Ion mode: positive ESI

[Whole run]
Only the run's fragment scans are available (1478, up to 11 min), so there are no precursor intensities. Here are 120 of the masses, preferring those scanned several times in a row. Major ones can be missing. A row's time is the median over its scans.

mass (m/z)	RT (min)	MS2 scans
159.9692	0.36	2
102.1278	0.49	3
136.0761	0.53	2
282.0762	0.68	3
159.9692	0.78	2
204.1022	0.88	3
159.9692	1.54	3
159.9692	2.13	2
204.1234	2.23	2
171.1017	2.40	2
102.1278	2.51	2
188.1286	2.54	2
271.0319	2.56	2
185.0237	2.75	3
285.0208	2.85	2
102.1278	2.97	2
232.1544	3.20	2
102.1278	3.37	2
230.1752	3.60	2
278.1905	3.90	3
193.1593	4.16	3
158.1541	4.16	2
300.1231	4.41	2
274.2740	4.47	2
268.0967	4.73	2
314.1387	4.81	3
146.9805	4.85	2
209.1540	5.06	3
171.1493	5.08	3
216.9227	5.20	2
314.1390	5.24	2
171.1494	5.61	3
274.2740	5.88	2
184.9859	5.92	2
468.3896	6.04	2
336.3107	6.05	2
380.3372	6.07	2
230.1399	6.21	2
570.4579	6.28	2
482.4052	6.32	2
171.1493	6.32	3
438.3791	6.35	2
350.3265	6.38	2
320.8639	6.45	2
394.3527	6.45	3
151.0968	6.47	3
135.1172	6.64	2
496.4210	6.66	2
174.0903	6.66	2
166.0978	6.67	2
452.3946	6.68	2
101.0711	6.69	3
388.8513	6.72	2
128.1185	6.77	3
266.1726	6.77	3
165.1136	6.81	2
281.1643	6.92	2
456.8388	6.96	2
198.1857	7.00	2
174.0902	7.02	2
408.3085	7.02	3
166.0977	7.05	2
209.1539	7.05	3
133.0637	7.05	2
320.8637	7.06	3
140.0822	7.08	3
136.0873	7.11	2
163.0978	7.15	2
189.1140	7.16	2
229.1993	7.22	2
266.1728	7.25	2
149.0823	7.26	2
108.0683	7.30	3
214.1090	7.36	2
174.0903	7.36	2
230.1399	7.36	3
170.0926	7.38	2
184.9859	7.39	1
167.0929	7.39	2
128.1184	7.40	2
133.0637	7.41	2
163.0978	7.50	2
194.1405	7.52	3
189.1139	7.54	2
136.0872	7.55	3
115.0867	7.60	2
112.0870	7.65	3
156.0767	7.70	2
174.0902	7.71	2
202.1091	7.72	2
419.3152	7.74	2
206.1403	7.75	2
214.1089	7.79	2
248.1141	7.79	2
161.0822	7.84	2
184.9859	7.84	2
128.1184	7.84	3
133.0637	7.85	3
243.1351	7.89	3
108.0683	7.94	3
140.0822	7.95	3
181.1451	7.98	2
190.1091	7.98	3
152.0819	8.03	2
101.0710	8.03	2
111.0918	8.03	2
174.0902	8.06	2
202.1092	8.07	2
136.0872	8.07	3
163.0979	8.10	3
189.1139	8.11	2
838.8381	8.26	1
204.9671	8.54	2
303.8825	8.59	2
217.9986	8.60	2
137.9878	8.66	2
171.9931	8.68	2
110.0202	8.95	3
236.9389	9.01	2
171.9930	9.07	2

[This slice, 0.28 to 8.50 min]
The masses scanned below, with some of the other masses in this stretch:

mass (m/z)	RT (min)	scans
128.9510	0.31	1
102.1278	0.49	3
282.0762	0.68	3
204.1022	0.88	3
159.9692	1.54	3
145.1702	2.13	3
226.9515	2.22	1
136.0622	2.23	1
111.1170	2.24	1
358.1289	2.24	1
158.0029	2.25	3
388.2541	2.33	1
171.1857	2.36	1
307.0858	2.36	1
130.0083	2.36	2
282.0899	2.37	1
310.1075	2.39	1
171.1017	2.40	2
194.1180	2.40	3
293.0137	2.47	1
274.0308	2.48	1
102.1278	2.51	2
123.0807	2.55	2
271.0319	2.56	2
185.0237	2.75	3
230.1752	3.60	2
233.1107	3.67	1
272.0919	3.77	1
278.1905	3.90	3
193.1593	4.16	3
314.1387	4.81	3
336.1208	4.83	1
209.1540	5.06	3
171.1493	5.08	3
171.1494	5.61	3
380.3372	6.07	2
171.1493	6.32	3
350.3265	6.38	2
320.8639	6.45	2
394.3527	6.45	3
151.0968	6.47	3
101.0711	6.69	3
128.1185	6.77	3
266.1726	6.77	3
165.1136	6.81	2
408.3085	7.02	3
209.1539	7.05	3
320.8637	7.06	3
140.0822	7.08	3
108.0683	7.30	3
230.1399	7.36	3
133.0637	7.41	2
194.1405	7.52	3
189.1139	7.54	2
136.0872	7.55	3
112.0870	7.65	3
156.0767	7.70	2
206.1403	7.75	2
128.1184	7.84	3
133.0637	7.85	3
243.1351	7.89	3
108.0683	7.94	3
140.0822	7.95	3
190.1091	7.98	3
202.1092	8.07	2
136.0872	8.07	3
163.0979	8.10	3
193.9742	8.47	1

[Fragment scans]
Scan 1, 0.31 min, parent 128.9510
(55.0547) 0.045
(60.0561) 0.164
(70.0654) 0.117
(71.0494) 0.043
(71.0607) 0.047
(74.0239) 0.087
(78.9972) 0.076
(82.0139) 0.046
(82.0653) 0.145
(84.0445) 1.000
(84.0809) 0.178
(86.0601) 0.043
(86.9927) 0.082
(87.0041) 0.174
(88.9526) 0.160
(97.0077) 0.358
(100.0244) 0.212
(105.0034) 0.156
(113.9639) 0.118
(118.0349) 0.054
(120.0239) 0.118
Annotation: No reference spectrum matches. No formula scored well.

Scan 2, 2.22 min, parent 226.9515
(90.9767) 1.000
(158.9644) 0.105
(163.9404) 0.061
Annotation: Reads as salt cluster ion. (p = 0.80)

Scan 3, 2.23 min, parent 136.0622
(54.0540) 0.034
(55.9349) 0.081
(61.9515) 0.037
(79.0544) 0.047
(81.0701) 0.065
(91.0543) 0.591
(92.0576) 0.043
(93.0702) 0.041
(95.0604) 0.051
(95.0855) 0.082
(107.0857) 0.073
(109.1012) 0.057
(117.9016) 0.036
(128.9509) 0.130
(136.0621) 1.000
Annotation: Ion formula probably C5H6N5+.

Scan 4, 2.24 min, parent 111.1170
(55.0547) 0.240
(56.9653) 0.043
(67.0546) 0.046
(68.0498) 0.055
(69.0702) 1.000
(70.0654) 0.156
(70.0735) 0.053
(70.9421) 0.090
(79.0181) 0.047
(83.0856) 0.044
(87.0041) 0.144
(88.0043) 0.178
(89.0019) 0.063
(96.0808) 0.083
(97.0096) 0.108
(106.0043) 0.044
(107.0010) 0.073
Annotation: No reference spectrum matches. No formula scored well. Mass differences fit C3H6 to 69.0702, C4H8 to 55.0547. Low-mass fragments fit 69.0702 C5H9+, 55.0547 C4H7+.

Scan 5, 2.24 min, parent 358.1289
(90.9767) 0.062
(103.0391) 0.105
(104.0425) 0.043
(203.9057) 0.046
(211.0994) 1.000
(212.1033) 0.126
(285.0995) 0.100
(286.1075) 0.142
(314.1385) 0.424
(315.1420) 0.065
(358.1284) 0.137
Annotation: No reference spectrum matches. Tentative formulas, best first: C19H20NO6+, score 0.95. If right, neutral C19H19NO6, [M+H]+. If C19H20NO6+: peaks explained: 314.1385 C18H20NO4+, 286.1075 C16H16NO4+, 103.0391 C4H7O3+. Mass differences fit CO2 to 314.1385.

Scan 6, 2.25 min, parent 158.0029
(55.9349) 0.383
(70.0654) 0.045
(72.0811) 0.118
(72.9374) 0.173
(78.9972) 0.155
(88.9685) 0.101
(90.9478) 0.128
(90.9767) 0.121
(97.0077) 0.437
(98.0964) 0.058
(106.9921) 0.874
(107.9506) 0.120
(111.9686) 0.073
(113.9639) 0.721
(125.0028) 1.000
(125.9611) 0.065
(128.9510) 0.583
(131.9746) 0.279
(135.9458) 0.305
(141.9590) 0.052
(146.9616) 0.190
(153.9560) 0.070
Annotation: Reads as iron adduct ion (FeC5H10O2+). A better scan would help confirm this. (p = 0.95)

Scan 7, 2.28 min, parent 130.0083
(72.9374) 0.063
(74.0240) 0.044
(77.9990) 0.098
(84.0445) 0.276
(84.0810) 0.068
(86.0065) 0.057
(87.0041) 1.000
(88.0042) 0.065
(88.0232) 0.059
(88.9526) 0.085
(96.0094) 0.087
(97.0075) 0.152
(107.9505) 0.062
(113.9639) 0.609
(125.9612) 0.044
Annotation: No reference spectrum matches. No formula scored well.

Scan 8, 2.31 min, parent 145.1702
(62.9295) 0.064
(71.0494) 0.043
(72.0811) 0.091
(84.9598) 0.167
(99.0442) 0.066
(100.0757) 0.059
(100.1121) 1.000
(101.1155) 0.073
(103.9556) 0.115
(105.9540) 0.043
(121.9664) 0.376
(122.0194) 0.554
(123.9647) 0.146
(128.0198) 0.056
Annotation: Ion C8H21N2+, likely [M+H]+ of C8H20N2; structure open. Much of the strong signal is not assigned to this ion.

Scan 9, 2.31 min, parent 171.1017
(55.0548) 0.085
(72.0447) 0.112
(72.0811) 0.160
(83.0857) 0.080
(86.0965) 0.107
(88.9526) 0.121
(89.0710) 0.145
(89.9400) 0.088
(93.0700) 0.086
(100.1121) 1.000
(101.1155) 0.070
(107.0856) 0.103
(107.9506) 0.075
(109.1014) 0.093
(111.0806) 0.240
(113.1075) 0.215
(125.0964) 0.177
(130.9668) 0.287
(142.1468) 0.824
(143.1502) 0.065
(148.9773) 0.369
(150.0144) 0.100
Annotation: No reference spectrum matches. No formula scored well. Mass differences fit CH2O2 to 125.0964, C2H4O2 to 111.0806, CH2O2 + H2O to 107.0856. Low-mass fragments fit 125.0964 C8H13O+, 113.1075 C6H13N2+, 111.0806 C7H11O+, 109.1014 C8H13+, 107.0856 C8H11+, 93.0700 C7H9+, 83.0857 C6H11+, 55.0548 C4H7+.

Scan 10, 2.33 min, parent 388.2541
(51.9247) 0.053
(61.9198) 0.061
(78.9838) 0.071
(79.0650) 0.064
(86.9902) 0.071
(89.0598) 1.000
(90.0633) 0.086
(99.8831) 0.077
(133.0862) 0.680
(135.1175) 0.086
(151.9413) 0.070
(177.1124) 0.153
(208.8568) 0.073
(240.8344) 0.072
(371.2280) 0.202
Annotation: [M+NH4]+ of C16H34O9, probably Octaethylene glycol, OCCOCCOCCOCCOCCOCCOCCOCCO. (p = 0.89).
Chance of each structure for C16H34O9 [M+NH4]+: Octaethylene glycol, OCCOCCOCCOCCOCCOCCOCCOCCO: 89% | something else: 11%
Assigned peaks: 89.0598 = C4H9O2+ | 133.0862 = C6H13O3+ | 135.1175 = C10H15+ | 177.1124 = C8H17O4+ | 371.2280 = C16H35O9+ (NH3 lost)

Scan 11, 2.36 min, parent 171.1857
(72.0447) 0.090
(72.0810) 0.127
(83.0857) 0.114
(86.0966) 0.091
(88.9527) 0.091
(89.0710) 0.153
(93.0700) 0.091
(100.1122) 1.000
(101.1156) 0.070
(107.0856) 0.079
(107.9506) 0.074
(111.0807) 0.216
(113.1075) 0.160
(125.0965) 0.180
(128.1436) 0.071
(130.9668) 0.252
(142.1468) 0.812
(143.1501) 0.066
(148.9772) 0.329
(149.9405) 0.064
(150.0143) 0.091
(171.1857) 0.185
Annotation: Ion C10H23N2+, likely [M+H]+ of C10H22N2; structure open. (p = 0.85).
Assigned peaks: 72.0810 = C4H10N+ (C6H13N lost) | 83.0857 = C6H11+ (C4H12N2 lost) | 86.0966 = C5H12N+ (C5H11N lost) | 93.0700 = C7H9+ | 100.1122 = C6H14N+ (C4H9N lost) | 113.1075 = C6H13N2+ (C4H10 lost) | 128.1436 = C8H18N+ (C2H5N lost) | 171.1857 = C10H23N2+ precursor

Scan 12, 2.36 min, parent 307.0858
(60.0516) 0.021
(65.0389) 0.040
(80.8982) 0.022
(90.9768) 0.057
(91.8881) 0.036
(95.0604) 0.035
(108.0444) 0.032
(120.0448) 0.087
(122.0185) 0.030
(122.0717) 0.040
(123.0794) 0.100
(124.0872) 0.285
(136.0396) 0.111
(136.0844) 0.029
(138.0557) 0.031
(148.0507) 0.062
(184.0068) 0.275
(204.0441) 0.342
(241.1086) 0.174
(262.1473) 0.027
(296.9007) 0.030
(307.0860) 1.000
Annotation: [M+H]+ of C13H14N4O3S, probably Cc1cc(C)nc(NS(=O)(=O)c2ccc(NC=O)cc2)n1. (p = 0.72). Class: Benzene and substituted derivatives.
Chance of each structure for C13H14N4O3S [M+H]+: Cc1cc(C)nc(NS(=O)(=O)c2ccc(NC=O)cc2)n1: 72% | something else: 28%
Assigned peaks: 65.0389 = C5H5+ | 95.0604 = C5H7N2+ | 108.0444 = C6H6NO+ | 120.0448 = C7H6NO+ | 122.0717 = C6H8N3+ | 123.0794 = C6H9N3+• | 124.0872 = C6H10N3+ | 136.0396 = C7H6NO2+ | 138.0557 = C7H8NO2+ | 148.0507 = C7H6N3O+ | 184.0068 = C7H6NO3S+ | 204.0441 = C6H10N3O3S+ | 241.1086 = C13H13N4O+ (H2O2S lost) | 307.0860 = C13H15N4O3S+ precursor

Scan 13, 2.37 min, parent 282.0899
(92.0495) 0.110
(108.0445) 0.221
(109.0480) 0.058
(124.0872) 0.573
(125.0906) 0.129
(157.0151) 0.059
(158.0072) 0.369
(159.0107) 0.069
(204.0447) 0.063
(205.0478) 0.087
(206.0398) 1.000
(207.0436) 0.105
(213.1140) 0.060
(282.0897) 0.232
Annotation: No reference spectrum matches. No formula scored well. Low-mass fragments fit 124.0872 C6H10N3+, 108.0445 C6H6NO+, 92.0495 C6H6N+.

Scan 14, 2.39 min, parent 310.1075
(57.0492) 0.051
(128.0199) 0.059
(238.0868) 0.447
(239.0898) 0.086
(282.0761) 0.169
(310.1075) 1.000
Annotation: Ion C18H16NO4+, likely [M+H]+ of C18H15NO4; structure open. (p = 0.77).
Chance of each structure for C18H15NO4 [M+H]+: ethyl 4-(1,3-dioxo-4H-isoquinolin-2-yl)benzoate, CCOC(=O)c1ccc(N2C(=O)Cc3ccccc3C2=O)cc1: 28% | ethyl 2-(4-hydroxyphenyl)-4-oxoquinoline-1-carboxylate, CCOC(=O)n1c(-c2ccc(O)cc2)cc(=O)c2ccccc21: 7% | CCn1c(-c2cccc(O)c2)cc(=O)c2cc(C(=O)O)ccc21: 4% | something else: 61%
Assigned peaks: 238.0868 = C15H12NO2+ (C3H4O2 lost) | 282.0761 = C16H12NO4+ (C2H4 lost) | 310.1075 = C18H16NO4+ precursor

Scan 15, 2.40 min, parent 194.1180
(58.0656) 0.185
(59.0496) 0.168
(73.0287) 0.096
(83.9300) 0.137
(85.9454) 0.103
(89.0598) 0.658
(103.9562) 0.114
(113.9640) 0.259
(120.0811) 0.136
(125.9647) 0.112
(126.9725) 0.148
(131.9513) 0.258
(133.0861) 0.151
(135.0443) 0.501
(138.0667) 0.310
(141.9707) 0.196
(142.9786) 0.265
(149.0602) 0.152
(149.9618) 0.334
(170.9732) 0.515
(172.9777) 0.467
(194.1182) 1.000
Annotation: Ion formula probably C11H16NO2+. A better scan would help confirm this.

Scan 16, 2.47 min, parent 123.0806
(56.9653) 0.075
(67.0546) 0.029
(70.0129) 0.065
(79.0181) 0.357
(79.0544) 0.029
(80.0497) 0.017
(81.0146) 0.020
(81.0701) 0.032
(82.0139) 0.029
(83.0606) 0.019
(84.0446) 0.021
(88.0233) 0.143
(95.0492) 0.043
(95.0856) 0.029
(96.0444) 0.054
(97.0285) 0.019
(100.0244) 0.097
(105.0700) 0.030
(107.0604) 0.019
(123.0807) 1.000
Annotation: Ion C8H11O+, likely [M+H]+ of C8H10O; structure open.

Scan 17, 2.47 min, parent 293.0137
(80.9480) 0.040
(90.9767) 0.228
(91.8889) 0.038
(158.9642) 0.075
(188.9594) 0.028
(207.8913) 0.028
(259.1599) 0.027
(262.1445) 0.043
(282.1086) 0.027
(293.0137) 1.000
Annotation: Composition C9H10N4NaO2S2+; not identified further. Another ion of the same compound would help confirm this.

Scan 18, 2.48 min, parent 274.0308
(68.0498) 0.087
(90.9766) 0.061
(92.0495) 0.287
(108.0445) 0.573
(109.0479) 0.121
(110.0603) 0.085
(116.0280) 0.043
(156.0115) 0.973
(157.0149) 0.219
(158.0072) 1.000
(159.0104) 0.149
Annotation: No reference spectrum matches. No formula scored well. Low-mass fragments fit 108.0445 C6H6NO+, 92.0495 C6H6N+, 68.0498 C4H6N+.

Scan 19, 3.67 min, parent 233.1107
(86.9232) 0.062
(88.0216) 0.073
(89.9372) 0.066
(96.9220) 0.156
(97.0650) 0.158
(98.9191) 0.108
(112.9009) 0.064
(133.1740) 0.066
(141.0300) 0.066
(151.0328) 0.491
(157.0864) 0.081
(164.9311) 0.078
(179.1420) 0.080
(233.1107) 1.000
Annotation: Ion formula probably C13H17N2S+. The call may need more than this one scan.

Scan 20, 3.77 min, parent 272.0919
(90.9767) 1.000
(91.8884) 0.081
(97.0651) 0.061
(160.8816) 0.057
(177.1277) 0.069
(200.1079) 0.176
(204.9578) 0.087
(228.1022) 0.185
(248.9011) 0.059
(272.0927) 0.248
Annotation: Ion formula probably C15H14NO4+. Another ion of the same compound would help confirm this. Much of the strong signal is not assigned to this ion.

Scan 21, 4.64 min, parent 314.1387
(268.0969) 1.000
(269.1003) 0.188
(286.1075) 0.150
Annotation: C18H19NO4, seen as [M+H]+; assigned to Coumarin 314, CCOC(=O)c1cc2cc3c4c(c2oc1=O)CCCN4CCC3. (p = 0.96).
Chance of each structure for C18H19NO4 [M+H]+: Coumarin 314, CCOC(=O)c1cc2cc3c4c(c2oc1=O)CCCN4CCC3: 96% | something else: 4%
Assigned peaks: 268.0969 = C16H14NO3+ (C2H6O lost) | 286.1075 = C16H16NO4+ (C2H4 lost)

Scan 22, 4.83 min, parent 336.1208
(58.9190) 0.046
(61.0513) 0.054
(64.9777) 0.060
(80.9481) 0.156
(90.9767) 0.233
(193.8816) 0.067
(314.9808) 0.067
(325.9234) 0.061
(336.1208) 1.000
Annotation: Comes out with scan 21, and the two masses fit one molecule, C18H19NO4, as [M+H]+ there and [M+Na]+ here. That would make the ion C18H19NNaO4+.

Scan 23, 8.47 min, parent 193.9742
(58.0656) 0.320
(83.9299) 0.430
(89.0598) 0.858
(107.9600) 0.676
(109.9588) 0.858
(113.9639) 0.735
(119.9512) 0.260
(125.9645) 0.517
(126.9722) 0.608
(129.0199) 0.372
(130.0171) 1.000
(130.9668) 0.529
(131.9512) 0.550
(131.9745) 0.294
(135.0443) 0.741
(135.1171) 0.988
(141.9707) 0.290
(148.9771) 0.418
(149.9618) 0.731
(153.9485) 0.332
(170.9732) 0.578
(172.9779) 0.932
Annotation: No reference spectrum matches. No formula scored well.

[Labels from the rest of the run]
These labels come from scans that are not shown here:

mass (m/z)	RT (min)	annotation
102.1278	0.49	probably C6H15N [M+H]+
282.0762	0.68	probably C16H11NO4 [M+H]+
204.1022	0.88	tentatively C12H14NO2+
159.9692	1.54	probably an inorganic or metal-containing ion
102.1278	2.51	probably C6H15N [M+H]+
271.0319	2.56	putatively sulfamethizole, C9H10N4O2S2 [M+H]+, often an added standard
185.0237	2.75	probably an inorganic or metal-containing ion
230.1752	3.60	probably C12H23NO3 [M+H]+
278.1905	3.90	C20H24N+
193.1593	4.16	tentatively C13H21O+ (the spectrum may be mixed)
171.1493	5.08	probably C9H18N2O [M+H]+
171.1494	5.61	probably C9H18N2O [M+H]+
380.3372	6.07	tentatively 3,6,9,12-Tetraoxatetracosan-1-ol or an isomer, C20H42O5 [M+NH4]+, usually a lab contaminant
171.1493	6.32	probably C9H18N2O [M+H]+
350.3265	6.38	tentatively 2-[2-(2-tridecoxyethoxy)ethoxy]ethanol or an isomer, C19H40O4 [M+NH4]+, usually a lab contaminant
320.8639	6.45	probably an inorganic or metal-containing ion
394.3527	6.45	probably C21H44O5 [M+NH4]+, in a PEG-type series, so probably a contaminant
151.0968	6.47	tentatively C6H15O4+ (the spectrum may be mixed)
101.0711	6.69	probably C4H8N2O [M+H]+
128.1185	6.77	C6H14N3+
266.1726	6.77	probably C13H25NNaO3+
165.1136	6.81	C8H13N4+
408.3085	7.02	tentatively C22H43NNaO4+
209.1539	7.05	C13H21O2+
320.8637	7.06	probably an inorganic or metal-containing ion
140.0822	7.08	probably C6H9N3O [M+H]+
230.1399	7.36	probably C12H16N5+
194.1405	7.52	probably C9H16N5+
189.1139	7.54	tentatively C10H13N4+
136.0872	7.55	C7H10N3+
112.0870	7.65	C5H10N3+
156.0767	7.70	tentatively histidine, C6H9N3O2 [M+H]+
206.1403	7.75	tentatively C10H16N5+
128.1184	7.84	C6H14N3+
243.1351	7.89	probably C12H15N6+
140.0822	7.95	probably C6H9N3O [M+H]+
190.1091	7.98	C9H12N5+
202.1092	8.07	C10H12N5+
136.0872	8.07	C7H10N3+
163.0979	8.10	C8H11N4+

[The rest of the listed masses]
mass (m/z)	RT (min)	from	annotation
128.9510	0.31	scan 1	unassigned
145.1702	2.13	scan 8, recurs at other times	probably C8H20N2 [M+H]+ (the spectrum may be mixed) (perhaps background, or a peak's tail)
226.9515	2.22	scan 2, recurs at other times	probably a salt cluster ion (perhaps background, or a peak's tail)
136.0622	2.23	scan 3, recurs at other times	tentatively C5H6N5+ (perhaps background, or a peak's tail)
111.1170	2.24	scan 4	unassigned
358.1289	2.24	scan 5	unassigned
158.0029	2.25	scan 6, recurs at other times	probably an iron adduct ion (perhaps background, or a peak's tail)
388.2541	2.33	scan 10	likely Octaethylene glycol, C16H34O9 [M+NH4]+, usually a lab contaminant
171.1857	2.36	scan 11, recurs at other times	probably C10H22N2 [M+H]+ (perhaps background, or a peak's tail)
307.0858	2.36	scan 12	likely Cc1cc(C)nc(NS(=O)(=O)c2ccc(NC=O)cc2)n1, C13H14N4O3S [M+H]+
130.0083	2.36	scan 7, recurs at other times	unassigned (perhaps background, or a peak's tail)
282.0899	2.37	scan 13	unassigned
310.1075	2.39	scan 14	probably C18H15NO4 [M+H]+
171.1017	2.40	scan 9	unassigned
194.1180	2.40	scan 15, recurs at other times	tentatively C11H16NO2+ (perhaps background, or a peak's tail)
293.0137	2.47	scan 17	probably C9H10N4NaO2S2+
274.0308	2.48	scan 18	unassigned
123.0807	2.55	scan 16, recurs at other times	probably C8H10O [M+H]+ (perhaps background, or a peak's tail)
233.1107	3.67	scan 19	tentatively C13H17N2S+
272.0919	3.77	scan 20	tentatively C15H14NO4+ (the spectrum may be mixed)
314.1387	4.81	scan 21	Coumarin 314, C18H19NO4 [M+H]+, usually a lab contaminant
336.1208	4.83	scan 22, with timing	probably [M+Na]+ of the molecule that gives 314.1387 (Coumarin 314), usually a lab contaminant
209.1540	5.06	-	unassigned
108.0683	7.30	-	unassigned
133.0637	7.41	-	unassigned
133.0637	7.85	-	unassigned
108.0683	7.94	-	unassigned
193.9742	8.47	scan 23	unassigned

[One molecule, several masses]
- At 4.81 min, 2 masses probably come from one molecule, Coumarin 314 (C18H19NO4), usually a lab contaminant: 314.1387 [M+H]+ and 336.1208 [M+Na]+.